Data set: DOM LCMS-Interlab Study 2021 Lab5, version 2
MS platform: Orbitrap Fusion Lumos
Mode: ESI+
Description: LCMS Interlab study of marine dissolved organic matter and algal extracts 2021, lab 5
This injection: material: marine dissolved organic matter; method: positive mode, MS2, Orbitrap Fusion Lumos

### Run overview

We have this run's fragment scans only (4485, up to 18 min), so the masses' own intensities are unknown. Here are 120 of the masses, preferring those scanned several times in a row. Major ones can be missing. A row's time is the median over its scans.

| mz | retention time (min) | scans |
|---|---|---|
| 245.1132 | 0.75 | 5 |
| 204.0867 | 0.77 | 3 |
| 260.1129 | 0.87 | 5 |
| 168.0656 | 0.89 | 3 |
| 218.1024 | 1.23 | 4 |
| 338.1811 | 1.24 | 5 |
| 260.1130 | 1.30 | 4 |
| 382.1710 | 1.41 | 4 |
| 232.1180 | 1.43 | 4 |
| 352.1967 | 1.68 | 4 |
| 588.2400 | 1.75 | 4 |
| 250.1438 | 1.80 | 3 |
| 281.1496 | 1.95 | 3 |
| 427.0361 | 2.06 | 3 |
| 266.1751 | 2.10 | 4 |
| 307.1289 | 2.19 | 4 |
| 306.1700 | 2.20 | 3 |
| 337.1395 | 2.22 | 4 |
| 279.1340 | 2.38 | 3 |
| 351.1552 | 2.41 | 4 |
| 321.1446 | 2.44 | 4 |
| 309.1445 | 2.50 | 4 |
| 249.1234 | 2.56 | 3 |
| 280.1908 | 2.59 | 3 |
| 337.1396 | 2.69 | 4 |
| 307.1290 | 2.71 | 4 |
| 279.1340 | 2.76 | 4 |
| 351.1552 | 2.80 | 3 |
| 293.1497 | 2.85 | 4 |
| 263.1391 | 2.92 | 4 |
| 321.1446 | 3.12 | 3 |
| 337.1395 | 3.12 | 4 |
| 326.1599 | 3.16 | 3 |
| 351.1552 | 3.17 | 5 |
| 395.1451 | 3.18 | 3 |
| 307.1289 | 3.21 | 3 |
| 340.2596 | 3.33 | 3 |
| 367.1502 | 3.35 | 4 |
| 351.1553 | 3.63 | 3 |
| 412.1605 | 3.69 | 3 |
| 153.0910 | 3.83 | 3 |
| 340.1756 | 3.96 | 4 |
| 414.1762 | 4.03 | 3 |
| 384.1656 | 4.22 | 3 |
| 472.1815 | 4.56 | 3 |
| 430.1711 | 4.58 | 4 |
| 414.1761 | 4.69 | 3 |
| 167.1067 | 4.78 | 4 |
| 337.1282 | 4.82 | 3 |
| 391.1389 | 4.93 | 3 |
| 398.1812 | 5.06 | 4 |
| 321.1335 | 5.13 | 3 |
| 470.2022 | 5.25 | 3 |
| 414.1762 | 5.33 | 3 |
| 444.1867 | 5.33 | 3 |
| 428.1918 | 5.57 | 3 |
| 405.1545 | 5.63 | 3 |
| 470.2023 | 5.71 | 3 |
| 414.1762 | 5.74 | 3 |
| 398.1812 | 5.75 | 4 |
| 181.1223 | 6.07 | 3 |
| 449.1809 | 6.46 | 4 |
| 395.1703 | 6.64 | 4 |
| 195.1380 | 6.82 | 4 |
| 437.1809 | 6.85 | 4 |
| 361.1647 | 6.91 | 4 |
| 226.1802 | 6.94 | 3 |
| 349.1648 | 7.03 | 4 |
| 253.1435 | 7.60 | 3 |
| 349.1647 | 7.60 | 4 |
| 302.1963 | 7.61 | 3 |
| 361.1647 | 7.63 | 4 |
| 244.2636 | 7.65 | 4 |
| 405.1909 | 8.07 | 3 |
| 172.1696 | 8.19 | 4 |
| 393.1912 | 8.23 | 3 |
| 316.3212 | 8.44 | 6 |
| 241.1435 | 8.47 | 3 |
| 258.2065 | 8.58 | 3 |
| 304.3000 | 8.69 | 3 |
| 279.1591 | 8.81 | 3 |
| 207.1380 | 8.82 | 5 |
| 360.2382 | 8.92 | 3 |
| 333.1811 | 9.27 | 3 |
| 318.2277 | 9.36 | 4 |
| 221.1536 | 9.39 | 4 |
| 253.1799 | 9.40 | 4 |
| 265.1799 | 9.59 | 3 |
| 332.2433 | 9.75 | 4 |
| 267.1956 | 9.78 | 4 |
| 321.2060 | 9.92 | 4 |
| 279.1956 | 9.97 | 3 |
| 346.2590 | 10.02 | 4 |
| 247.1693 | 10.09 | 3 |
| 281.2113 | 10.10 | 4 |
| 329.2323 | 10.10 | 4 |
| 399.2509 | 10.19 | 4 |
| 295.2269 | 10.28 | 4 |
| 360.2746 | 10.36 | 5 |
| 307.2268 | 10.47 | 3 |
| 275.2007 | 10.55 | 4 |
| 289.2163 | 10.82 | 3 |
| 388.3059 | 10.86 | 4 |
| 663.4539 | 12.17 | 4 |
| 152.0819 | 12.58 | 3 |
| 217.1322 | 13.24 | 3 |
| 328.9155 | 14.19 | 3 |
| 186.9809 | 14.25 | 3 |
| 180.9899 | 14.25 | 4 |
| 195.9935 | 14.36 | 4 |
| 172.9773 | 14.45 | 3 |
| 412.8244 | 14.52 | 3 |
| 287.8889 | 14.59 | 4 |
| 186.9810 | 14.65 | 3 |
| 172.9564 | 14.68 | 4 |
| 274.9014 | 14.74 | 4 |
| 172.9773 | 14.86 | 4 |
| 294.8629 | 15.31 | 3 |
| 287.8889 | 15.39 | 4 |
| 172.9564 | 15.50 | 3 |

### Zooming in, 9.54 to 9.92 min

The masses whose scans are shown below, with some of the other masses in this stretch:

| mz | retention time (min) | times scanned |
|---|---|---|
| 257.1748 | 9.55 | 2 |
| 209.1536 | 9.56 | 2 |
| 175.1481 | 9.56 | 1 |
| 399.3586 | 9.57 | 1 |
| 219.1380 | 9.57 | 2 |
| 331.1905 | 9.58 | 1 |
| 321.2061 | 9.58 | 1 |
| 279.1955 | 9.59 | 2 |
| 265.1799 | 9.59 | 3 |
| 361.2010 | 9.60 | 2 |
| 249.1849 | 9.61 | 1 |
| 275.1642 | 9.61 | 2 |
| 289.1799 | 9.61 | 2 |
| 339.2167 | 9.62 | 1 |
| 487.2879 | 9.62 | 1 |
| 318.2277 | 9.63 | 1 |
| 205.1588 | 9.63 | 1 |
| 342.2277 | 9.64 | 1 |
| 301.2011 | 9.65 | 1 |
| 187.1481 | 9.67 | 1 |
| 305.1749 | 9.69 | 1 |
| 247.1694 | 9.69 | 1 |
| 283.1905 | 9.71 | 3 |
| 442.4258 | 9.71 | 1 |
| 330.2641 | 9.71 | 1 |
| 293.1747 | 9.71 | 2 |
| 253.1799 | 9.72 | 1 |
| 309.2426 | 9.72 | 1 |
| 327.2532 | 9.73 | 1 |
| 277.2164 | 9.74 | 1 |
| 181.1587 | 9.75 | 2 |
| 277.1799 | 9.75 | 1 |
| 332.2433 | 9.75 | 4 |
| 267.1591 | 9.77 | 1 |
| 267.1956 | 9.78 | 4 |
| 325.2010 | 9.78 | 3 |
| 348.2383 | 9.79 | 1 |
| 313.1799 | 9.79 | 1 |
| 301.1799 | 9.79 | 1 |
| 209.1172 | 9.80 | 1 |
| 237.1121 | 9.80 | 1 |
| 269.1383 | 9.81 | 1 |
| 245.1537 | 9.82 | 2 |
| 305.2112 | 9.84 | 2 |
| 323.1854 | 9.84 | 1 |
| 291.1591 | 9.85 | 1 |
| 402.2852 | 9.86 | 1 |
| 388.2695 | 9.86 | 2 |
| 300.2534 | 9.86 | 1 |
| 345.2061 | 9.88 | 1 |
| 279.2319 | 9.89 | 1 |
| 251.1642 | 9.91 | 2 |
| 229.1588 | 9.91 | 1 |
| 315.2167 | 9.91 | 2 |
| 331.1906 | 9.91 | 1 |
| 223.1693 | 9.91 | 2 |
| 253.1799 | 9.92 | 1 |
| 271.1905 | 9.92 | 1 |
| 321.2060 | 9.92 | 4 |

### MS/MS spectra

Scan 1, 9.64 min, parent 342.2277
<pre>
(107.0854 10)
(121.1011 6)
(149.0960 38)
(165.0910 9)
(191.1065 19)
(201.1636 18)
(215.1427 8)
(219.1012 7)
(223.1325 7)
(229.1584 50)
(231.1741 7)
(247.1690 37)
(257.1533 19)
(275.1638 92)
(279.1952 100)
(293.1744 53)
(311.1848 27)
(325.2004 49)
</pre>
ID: Ion C18H32NO5+, likely [M+NH4]+ of C18H28O5; structure open.
Fragment ions:
107.0854 = C8H11+
121.1011 = C9H13+
149.0960 = C10H13O+
165.0910 = C10H13O2+
201.1636 = C15H21+
215.1427 = C15H19O+
223.1325 = C13H19O3+
229.1584 = C16H21O+
231.1741 = C16H23O+
247.1690 = C16H23O2+
257.1533 = C17H21O2+
275.1638 = C17H23O3+
279.1952 = C17H27O3+
293.1744 = C17H25O4+
311.1848 = C17H27O5+
325.2004 = C18H29O5+

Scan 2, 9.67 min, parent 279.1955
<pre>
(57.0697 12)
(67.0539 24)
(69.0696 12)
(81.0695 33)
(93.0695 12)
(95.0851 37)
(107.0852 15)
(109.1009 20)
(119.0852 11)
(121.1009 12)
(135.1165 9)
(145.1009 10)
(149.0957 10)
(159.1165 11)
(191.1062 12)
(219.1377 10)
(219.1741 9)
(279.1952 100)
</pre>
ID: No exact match. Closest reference: FA 17:2;O ([M+H-H2O]+ 265.2162), shifted by +13.9793 (+O -H2). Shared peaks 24, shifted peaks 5. Ion formula C17H27O3+. The scaffold is a hypothesis.
Fragment ions:
57.0697 = C4H9+
67.0539 = C5H7+
69.0696 = C5H9+
81.0695 = C6H9+
93.0695 = C7H9+
95.0851 = C7H11+
107.0852 = C8H11+
109.1009 = C8H13+
119.0852 = C9H11+
121.1009 = C9H13+
135.1165 = C10H15+
145.1009 = C11H13+
149.0957 = C10H13O+
159.1165 = C12H15+
191.1062 = C12H15O2+
279.1952 = C17H27O3+ precursor

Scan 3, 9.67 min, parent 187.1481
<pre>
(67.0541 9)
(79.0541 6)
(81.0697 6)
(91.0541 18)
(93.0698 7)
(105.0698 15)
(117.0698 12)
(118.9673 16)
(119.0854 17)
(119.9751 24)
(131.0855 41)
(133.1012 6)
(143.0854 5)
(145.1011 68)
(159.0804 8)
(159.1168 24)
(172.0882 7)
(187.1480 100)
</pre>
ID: The ion is C14H19+.
Fragment ions:
67.0541 = C5H7+
79.0541 = C6H7+
81.0697 = C6H9+
91.0541 = C7H7+
93.0698 = C7H9+
105.0698 = C8H9+
117.0698 = C9H9+
119.0854 = C9H11+
131.0855 = C10H11+
133.1012 = C10H13+
143.0854 = C11H11+
145.1011 = C11H13+
159.1168 = C12H15+
187.1480 = C14H19+ precursor

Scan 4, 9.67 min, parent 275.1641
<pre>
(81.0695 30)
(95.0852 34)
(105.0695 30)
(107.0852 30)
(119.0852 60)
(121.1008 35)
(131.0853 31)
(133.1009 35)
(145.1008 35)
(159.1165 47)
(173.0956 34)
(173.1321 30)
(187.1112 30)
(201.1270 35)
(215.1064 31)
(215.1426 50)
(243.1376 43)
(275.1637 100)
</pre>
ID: The ion is C17H23O3+.
Fragment ions:
81.0695 = C6H9+
95.0852 = C7H11+
105.0695 = C8H9+
107.0852 = C8H11+
119.0852 = C9H11+
121.1008 = C9H13+
131.0853 = C10H11+
133.1009 = C10H13+
145.1008 = C11H13+
159.1165 = C12H15+
173.0956 = C12H13O+
173.1321 = C13H17+
187.1112 = C13H15O+
201.1270 = C14H17O+
215.1064 = C14H15O2+
215.1426 = C15H19O+
243.1376 = C16H19O2+
275.1637 = C17H23O3+ precursor

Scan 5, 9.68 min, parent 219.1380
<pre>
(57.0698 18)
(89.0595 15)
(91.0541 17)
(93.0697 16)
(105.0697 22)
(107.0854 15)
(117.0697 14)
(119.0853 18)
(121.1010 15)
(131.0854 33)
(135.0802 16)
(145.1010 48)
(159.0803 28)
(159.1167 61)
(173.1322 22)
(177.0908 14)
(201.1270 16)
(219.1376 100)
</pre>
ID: The ion is C14H19O2+.
Fragment ions:
57.0698 = C4H9+
91.0541 = C7H7+
93.0697 = C7H9+
105.0697 = C8H9+
107.0854 = C8H11+
117.0697 = C9H9+
119.0853 = C9H11+
121.1010 = C9H13+
131.0854 = C10H11+
135.0802 = C9H11O+
145.1010 = C11H13+
159.0803 = C11H11O+
159.1167 = C12H15+
173.1322 = C13H17+
177.0908 = C11H13O2+
201.1270 = C14H17O+
219.1376 = C14H19O2+ precursor

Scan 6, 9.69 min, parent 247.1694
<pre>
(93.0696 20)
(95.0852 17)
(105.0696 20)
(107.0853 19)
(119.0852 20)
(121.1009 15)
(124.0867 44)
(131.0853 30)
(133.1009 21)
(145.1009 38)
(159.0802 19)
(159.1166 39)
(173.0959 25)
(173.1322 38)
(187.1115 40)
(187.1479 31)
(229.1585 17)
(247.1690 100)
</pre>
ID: The ion is C16H23O2+.
Fragment ions:
93.0696 = C7H9+
95.0852 = C7H11+
105.0696 = C8H9+
107.0853 = C8H11+
119.0852 = C9H11+
121.1009 = C9H13+
131.0853 = C10H11+
133.1009 = C10H13+
145.1009 = C11H13+
159.0802 = C11H11O+
159.1166 = C12H15+
173.0959 = C12H13O+
173.1322 = C13H17+
187.1115 = C13H15O+
187.1479 = C14H19+
229.1585 = C16H21O+
247.1690 = C16H23O2+ precursor

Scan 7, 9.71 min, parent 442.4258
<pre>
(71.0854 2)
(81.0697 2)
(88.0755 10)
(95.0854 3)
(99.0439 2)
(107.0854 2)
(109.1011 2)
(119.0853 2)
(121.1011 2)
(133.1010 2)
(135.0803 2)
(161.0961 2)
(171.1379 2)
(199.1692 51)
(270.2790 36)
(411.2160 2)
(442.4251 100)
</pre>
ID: Best ion formula, uncertain: C27H56NO3+.
Fragment ions:
81.0697 = C6H9+
88.0755 = C4H10NO+
95.0854 = C7H11+
99.0439 = C5H7O2+
121.1011 = C9H13+
199.1692 = C12H23O2+
270.2790 = C17H36NO+
442.4251 = C27H56NO3+ precursor

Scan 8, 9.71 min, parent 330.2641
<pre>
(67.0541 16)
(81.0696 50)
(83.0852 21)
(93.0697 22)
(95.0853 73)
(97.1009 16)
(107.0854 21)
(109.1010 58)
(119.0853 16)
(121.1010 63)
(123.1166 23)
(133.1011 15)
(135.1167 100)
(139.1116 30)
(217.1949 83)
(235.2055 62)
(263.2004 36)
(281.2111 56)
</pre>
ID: Ion C18H36NO4+, likely [M+NH4]+ of C18H32O4; structure open.
Fragment ions:
67.0541 = C5H7+
81.0696 = C6H9+
83.0852 = C6H11+
93.0697 = C7H9+
95.0853 = C7H11+
97.1009 = C7H13+
107.0854 = C8H11+
109.1010 = C8H13+
119.0853 = C9H11+
121.1010 = C9H13+
123.1166 = C9H15+
133.1011 = C10H13+
135.1167 = C10H15+
139.1116 = C9H15O+
217.1949 = C16H25+
235.2055 = C16H27O+
263.2004 = C17H27O2+
281.2111 = C17H29O3+

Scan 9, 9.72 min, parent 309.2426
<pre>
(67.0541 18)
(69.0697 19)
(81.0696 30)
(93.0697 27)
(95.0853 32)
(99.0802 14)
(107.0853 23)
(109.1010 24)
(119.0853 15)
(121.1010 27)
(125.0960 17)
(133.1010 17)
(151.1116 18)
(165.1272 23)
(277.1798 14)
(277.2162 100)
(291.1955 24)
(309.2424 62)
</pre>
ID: The ion is C19H33O3+.
Fragment ions:
67.0541 = C5H7+
69.0697 = C5H9+
81.0696 = C6H9+
93.0697 = C7H9+
95.0853 = C7H11+
99.0802 = C6H11O+
107.0853 = C8H11+
109.1010 = C8H13+
119.0853 = C9H11+
121.1010 = C9H13+
125.0960 = C8H13O+
133.1010 = C10H13+
151.1116 = C10H15O+
165.1272 = C11H17O+
277.2162 = C18H29O2+
309.2424 = C19H33O3+ precursor

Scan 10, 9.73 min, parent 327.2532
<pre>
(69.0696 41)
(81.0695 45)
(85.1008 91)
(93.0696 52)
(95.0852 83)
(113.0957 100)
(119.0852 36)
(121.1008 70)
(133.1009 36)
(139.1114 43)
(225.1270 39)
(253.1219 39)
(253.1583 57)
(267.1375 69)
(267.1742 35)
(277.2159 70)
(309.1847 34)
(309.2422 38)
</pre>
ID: Ion C19H35O4+, likely [M+H]+ of C19H34O4; structure open.
Fragment ions:
69.0696 = C5H9+
81.0695 = C6H9+
85.1008 = C6H13+
93.0696 = C7H9+
95.0852 = C7H11+
113.0957 = C7H13O+
119.0852 = C9H11+
121.1008 = C9H13+
133.1009 = C10H13+
139.1114 = C9H15O+
277.2159 = C18H29O2+
309.2422 = C19H33O3+

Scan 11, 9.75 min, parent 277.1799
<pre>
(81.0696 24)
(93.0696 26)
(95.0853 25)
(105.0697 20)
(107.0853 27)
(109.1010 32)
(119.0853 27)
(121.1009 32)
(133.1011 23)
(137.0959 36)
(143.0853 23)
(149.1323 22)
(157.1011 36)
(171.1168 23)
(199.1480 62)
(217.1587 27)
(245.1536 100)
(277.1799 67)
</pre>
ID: The ion is C17H25O3+.
Fragment ions:
81.0696 = C6H9+
93.0696 = C7H9+
95.0853 = C7H11+
105.0697 = C8H9+
107.0853 = C8H11+
109.1010 = C8H13+
119.0853 = C9H11+
121.1009 = C9H13+
133.1011 = C10H13+
137.0959 = C9H13O+
143.0853 = C11H11+
149.1323 = C11H17+
157.1011 = C12H13+
171.1168 = C13H15+
199.1480 = C15H19+
217.1587 = C15H21O+
245.1536 = C16H21O2+
277.1799 = C17H25O3+ precursor

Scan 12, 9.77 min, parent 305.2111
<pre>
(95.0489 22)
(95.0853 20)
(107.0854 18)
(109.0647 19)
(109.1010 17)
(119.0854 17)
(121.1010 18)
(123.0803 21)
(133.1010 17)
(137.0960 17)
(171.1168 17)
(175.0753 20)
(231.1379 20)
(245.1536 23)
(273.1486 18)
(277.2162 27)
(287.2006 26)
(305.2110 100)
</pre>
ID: The ion is C19H29O3+.
Fragment ions:
95.0489 = C6H7O+
95.0853 = C7H11+
107.0854 = C8H11+
109.0647 = C7H9O+
109.1010 = C8H13+
119.0854 = C9H11+
121.1010 = C9H13+
123.0803 = C8H11O+
133.1010 = C10H13+
137.0960 = C9H13O+
171.1168 = C13H15+
175.0753 = C11H11O2+
231.1379 = C15H19O2+
245.1536 = C16H21O2+
277.2162 = C18H29O2+
287.2006 = C19H27O2+
305.2110 = C19H29O3+ precursor

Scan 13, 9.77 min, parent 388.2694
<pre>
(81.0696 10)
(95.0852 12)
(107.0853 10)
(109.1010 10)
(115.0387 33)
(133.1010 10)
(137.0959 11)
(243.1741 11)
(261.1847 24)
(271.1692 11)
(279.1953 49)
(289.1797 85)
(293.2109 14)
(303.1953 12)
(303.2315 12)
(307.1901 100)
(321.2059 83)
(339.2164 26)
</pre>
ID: Ion C20H38NO6+, likely [M+NH4]+ of C20H34O6; structure open.
Fragment ions:
81.0696 = C6H9+
95.0852 = C7H11+
107.0853 = C8H11+
109.1010 = C8H13+
115.0387 = C5H7O3+
133.1010 = C10H13+
137.0959 = C9H13O+
243.1741 = C17H23O+
261.1847 = C17H25O2+
271.1692 = C18H23O2+
279.1953 = C17H27O3+
289.1797 = C18H25O3+
293.2109 = C18H29O3+
303.1953 = C19H27O3+
307.1901 = C18H27O4+
321.2059 = C19H29O4+
339.2164 = C19H31O5+

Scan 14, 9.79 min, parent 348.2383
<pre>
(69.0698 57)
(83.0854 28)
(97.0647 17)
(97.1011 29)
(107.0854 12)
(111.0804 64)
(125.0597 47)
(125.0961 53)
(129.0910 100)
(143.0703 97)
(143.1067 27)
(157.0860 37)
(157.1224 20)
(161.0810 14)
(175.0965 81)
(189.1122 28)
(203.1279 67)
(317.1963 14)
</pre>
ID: Ion C17H34NO6+, likely [M+NH4]+ of C17H30O6; structure open.
Fragment ions:
69.0698 = C5H9+
83.0854 = C6H11+
97.0647 = C6H9O+
97.1011 = C7H13+
107.0854 = C8H11+
111.0804 = C7H11O+
125.0597 = C7H9O2+
125.0961 = C8H13O+
129.0910 = C7H13O2+
143.0703 = C7H11O3+
143.1067 = C8H15O2+
157.0860 = C8H13O3+
157.1224 = C9H17O2+
161.0810 = C7H13O4+
175.0965 = C8H15O4+
189.1122 = C9H17O4+
203.1279 = C10H19O4+
317.1963 = C16H29O6+

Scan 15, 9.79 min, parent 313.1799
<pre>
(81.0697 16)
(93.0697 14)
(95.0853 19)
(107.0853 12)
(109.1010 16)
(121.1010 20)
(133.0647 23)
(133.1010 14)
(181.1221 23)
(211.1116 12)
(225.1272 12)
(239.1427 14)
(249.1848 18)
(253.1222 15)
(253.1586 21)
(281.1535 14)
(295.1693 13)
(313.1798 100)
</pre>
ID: The ion is C20H25O3+.
Fragment ions:
81.0697 = C6H9+
93.0697 = C7H9+
95.0853 = C7H11+
107.0853 = C8H11+
109.1010 = C8H13+
121.1010 = C9H13+
133.0647 = C9H9O+
133.1010 = C10H13+
181.1221 = C11H17O2+
211.1116 = C15H15O+
225.1272 = C16H17O+
239.1427 = C17H19O+
253.1222 = C17H17O2+
253.1586 = C18H21O+
281.1535 = C19H21O2+
295.1693 = C20H23O2+
313.1798 = C20H25O3+ precursor

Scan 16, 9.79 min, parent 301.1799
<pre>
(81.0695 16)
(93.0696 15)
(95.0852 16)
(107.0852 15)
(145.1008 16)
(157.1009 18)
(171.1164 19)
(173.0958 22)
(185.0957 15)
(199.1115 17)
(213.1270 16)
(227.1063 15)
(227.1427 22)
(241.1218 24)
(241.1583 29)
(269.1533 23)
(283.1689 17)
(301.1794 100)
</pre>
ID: The ion is C19H25O3+.
Fragment ions:
81.0695 = C6H9+
93.0696 = C7H9+
95.0852 = C7H11+
107.0852 = C8H11+
145.1008 = C11H13+
157.1009 = C12H13+
171.1164 = C13H15+
173.0958 = C12H13O+
185.0957 = C13H13O+
199.1115 = C14H15O+
213.1270 = C15H17O+
227.1063 = C15H15O2+
227.1427 = C16H19O+
241.1218 = C16H17O2+
241.1583 = C17H21O+
269.1533 = C18H21O2+
283.1689 = C19H23O2+
301.1794 = C19H25O3+ precursor

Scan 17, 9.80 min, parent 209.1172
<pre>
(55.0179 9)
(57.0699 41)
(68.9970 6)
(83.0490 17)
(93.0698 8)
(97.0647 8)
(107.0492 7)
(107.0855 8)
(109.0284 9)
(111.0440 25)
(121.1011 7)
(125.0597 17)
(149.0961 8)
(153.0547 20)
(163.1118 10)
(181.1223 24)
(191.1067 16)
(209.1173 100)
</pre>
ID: The ion is C12H17O3+.
Fragment ions:
55.0179 = C3H3O+
57.0699 = C4H9+
68.9970 = C3HO2+
83.0490 = C5H7O+
93.0698 = C7H9+
97.0647 = C6H9O+
107.0492 = C7H7O+
107.0855 = C8H11+
109.0284 = C6H5O2+
111.0440 = C6H7O2+
121.1011 = C9H13+
125.0597 = C7H9O2+
149.0961 = C10H13O+
153.0547 = C8H9O3+
163.1118 = C11H15O+
181.1223 = C11H17O2+
191.1067 = C12H15O2+
209.1173 = C12H17O3+ precursor

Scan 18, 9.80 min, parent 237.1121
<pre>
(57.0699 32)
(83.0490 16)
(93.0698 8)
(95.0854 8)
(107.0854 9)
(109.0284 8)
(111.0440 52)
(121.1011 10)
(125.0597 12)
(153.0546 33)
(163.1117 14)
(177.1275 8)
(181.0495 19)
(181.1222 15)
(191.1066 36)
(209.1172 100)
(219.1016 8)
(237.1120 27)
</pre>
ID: The ion is C13H17O4+.
Fragment ions:
57.0699 = C4H9+
83.0490 = C5H7O+
93.0698 = C7H9+
95.0854 = C7H11+
107.0854 = C8H11+
109.0284 = C6H5O2+
111.0440 = C6H7O2+
121.1011 = C9H13+
125.0597 = C7H9O2+
153.0546 = C8H9O3+
163.1117 = C11H15O+
181.0495 = C9H9O4+
181.1222 = C11H17O2+
191.1066 = C12H15O2+
209.1172 = C12H17O3+
219.1016 = C13H15O3+
237.1120 = C13H17O4+ precursor

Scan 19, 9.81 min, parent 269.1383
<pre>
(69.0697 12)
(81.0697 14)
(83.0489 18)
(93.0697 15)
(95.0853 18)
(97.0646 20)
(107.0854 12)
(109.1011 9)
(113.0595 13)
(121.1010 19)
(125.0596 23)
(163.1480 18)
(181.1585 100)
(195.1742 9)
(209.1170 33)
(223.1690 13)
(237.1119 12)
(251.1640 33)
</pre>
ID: The ion is C14H21O5+.
Fragment ions:
69.0697 = C5H9+
81.0697 = C6H9+
83.0489 = C5H7O+
93.0697 = C7H9+
95.0853 = C7H11+
97.0646 = C6H9O+
107.0854 = C8H11+
109.1011 = C8H13+
113.0595 = C6H9O2+
121.1010 = C9H13+
125.0596 = C7H9O2+
163.1480 = C12H19+
181.1585 = C12H21O+
209.1170 = C12H17O3+
237.1119 = C13H17O4+

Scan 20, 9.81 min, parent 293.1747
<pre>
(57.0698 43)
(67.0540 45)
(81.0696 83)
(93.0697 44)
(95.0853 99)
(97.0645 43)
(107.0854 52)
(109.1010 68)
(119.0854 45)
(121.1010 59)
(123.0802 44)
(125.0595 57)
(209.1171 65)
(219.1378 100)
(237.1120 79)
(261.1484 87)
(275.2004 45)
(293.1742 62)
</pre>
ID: The ion is C17H25O4+.
Fragment ions:
57.0698 = C4H9+
67.0540 = C5H7+
81.0696 = C6H9+
93.0697 = C7H9+
95.0853 = C7H11+
97.0645 = C6H9O+
107.0854 = C8H11+
109.1010 = C8H13+
119.0854 = C9H11+
121.1010 = C9H13+
123.0802 = C8H11O+
125.0595 = C7H9O2+
209.1171 = C12H17O3+
219.1378 = C14H19O2+
237.1120 = C13H17O4+
261.1484 = C16H21O3+
293.1742 = C17H25O4+ precursor

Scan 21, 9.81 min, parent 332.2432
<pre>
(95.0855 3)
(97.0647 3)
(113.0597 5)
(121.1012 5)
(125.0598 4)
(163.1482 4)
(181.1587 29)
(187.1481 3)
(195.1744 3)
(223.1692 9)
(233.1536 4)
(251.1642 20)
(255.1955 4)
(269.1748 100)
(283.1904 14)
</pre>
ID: The ion is C17H34NO5+.
Fragment ions:
113.0597 = C6H9O2+
121.1012 = C9H13+
181.1587 = C12H21O+
223.1692 = C14H23O2+
233.1536 = C15H21O2+
251.1642 = C15H23O3+
255.1955 = C15H27O3+
269.1748 = C15H25O4+
283.1904 = C16H27O4+

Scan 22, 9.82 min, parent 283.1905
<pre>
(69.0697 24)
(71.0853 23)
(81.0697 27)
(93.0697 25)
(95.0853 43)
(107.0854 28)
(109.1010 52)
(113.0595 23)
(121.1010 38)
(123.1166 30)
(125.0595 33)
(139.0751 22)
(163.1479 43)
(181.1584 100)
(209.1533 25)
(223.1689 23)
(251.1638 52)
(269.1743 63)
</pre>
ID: The ion is C16H27O4+.
Fragment ions:
69.0697 = C5H9+
71.0853 = C5H11+
81.0697 = C6H9+
93.0697 = C7H9+
95.0853 = C7H11+
107.0854 = C8H11+
109.1010 = C8H13+
113.0595 = C6H9O2+
121.1010 = C9H13+
123.1166 = C9H15+
125.0595 = C7H9O2+
139.0751 = C8H11O2+
163.1479 = C12H19+
181.1584 = C12H21O+
209.1533 = C13H21O2+
223.1689 = C14H23O2+
251.1638 = C15H23O3+
269.1743 = C15H25O4+

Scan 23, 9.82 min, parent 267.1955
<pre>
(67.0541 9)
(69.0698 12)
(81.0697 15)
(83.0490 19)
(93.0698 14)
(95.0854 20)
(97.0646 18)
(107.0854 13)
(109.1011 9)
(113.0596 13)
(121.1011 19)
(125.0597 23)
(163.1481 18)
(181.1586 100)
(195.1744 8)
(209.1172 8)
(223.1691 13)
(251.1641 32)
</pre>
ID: The ion is C16H27O3+.
Fragment ions:
67.0541 = C5H7+
69.0698 = C5H9+
81.0697 = C6H9+
83.0490 = C5H7O+
93.0698 = C7H9+
95.0854 = C7H11+
97.0646 = C6H9O+
107.0854 = C8H11+
109.1011 = C8H13+
113.0596 = C6H9O2+
121.1011 = C9H13+
125.0597 = C7H9O2+
163.1481 = C12H19+
181.1586 = C12H21O+
195.1744 = C13H23O+
209.1172 = C12H17O3+
223.1691 = C14H23O2+
251.1641 = C15H23O3+

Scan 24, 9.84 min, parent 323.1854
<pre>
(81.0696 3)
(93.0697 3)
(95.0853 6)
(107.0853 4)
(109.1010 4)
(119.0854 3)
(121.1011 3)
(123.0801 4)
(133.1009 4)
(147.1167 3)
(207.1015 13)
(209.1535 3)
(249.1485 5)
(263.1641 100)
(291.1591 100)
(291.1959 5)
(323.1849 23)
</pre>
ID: Ion C18H27O5+, likely [M+H]+ of C18H26O5; structure open.
Fragment ions:
95.0853 = C7H11+
109.1010 = C8H13+
207.1015 = C12H15O3+
249.1485 = C15H21O3+
263.1641 = C16H23O3+
291.1591 = C17H23O4+
323.1849 = C18H27O5+ precursor

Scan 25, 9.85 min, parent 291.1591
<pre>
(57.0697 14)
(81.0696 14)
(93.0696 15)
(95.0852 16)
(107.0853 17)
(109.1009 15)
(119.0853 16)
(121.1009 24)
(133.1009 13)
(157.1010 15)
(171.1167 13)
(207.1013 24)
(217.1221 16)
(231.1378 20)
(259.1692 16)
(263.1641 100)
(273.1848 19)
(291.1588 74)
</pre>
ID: The ion is C17H23O4+.
Fragment ions:
57.0697 = C4H9+
81.0696 = C6H9+
93.0696 = C7H9+
95.0852 = C7H11+
107.0853 = C8H11+
109.1009 = C8H13+
119.0853 = C9H11+
121.1009 = C9H13+
133.1009 = C10H13+
157.1010 = C12H13+
171.1167 = C13H15+
207.1013 = C12H15O3+
217.1221 = C14H17O2+
231.1378 = C15H19O2+
263.1641 = C16H23O3+
291.1588 = C17H23O4+ precursor

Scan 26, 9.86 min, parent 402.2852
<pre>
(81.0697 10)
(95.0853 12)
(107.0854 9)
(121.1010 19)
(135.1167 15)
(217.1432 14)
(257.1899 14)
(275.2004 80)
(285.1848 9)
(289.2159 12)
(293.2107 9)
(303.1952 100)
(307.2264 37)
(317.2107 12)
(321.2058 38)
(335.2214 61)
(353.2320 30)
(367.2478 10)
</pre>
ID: Ion C21H40NO6+, likely [M+NH4]+ of C21H36O6; structure open.
Fragment ions:
81.0697 = C6H9+
95.0853 = C7H11+
107.0854 = C8H11+
121.1010 = C9H13+
135.1167 = C10H15+
217.1432 = C11H21O4+
257.1899 = C18H25O+
275.2004 = C18H27O2+
285.1848 = C19H25O2+
289.2159 = C19H29O2+
293.2107 = C18H29O3+
303.1952 = C19H27O3+
307.2264 = C19H31O3+
317.2107 = C20H29O3+
321.2058 = C19H29O4+
335.2214 = C20H31O4+
353.2320 = C20H33O5+
367.2478 = C21H35O5+

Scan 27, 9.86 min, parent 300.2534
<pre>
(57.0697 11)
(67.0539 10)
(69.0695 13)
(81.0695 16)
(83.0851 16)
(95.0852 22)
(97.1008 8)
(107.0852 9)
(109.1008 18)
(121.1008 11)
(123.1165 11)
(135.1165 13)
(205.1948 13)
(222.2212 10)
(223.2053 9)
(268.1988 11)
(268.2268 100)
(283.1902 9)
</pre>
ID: Ion C17H34NO3+, likely [M+H]+ of C17H33NO3; structure open.
Fragment ions:
57.0697 = C4H9+
67.0539 = C5H7+
69.0695 = C5H9+
81.0695 = C6H9+
83.0851 = C6H11+
95.0852 = C7H11+
97.1008 = C7H13+
107.0852 = C8H11+
109.1008 = C8H13+
121.1008 = C9H13+
123.1165 = C9H15+
135.1165 = C10H15+
205.1948 = C15H25+
222.2212 = C15H28N+
223.2053 = C15H27O+
268.2268 = C16H30NO2+

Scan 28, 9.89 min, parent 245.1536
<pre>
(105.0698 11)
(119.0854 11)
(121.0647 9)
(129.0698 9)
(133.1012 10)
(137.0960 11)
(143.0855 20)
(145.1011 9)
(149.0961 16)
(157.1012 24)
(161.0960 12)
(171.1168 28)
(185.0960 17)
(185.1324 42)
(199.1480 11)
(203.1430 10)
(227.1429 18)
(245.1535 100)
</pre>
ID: The ion is C16H21O2+.
Fragment ions:
105.0698 = C8H9+
119.0854 = C9H11+
121.0647 = C8H9O+
129.0698 = C10H9+
133.1012 = C10H13+
137.0960 = C9H13O+
143.0855 = C11H11+
145.1011 = C11H13+
149.0961 = C10H13O+
157.1012 = C12H13+
161.0960 = C11H13O+
171.1168 = C13H15+
185.0960 = C13H13O+
185.1324 = C14H17+
199.1480 = C15H19+
203.1430 = C14H19O+
227.1429 = C16H19O+
245.1535 = C16H21O2+ precursor

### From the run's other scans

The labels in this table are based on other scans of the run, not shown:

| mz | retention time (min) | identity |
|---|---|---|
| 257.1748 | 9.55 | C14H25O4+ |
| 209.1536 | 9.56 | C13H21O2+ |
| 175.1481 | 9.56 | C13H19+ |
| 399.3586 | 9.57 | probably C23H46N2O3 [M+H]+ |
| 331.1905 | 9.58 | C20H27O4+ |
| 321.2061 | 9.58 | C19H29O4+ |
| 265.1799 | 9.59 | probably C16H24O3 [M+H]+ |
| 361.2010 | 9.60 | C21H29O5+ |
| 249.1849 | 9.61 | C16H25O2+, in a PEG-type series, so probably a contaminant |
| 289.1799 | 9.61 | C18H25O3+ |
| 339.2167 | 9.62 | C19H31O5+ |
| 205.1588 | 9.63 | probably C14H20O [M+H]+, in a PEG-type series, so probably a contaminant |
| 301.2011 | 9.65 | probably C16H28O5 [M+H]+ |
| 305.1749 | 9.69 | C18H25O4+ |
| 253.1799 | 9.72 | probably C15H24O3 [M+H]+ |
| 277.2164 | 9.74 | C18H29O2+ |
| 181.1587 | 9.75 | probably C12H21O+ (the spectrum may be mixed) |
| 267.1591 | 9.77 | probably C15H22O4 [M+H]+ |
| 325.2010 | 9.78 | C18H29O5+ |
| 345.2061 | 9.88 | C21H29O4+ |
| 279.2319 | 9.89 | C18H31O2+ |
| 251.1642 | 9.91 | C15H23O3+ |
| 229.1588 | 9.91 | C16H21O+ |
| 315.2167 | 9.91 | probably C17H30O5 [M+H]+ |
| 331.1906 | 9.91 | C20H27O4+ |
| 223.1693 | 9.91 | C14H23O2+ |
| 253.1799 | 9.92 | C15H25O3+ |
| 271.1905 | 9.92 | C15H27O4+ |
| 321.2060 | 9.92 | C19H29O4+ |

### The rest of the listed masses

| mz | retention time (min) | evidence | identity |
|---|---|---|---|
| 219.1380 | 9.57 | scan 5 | C14H19O2+ |
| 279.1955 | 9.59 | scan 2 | C17H27O3+ |
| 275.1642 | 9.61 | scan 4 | C17H23O3+ |
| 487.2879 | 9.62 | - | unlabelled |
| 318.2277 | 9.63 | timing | probably [M+NH4]+ of the molecule that gives 301.2011 (C16H28O5) |
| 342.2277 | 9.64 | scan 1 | probably C18H28O5 [M+NH4]+ |
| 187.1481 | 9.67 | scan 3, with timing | probably [M+H-H2O]+ of the molecule that gives 205.1588 (C14H20O), in a PEG-type series, so probably a contaminant |
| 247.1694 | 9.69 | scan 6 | C16H23O2+ |
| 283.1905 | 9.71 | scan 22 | C16H27O4+ |
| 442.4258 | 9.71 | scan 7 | tentatively C27H56NO3+ |
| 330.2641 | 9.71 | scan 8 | probably C18H32O4 [M+NH4]+ |
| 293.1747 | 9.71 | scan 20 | C17H25O4+ |
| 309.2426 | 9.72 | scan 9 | C19H33O3+ |
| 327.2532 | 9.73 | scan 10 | probably C19H34O4 [M+H]+ |
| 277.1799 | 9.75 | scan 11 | C17H25O3+ |
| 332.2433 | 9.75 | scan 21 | C17H34NO5+ |
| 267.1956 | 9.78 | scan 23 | C16H27O3+ |
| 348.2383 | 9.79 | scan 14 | probably C17H30O6 [M+NH4]+ |
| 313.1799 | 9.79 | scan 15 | C20H25O3+ |
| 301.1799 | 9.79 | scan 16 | C19H25O3+ |
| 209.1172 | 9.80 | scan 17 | C12H17O3+ |
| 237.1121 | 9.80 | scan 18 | C13H17O4+ |
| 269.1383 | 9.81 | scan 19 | C14H21O5+ |
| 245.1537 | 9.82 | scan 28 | C16H21O2+ |
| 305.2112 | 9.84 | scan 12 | C19H29O3+ |
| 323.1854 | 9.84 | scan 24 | probably C18H26O5 [M+H]+ |
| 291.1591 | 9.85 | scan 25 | C17H23O4+ |
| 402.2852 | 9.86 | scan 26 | probably C21H36O6 [M+NH4]+ |
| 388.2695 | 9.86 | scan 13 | probably C20H34O6 [M+NH4]+ |
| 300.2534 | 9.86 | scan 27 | probably C17H33NO3 [M+H]+ |

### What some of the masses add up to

- At 9.63 min, 2 masses probably come from one molecule, C14H20O, in a PEG-type series, so probably a contaminant: 205.1588 [M+H]+ and 187.1481 [M+H-H2O]+.
- At 9.65 min, 2 masses probably come from one molecule, C16H28O5: 301.2011 [M+H]+ and 318.2277 [M+NH4]+.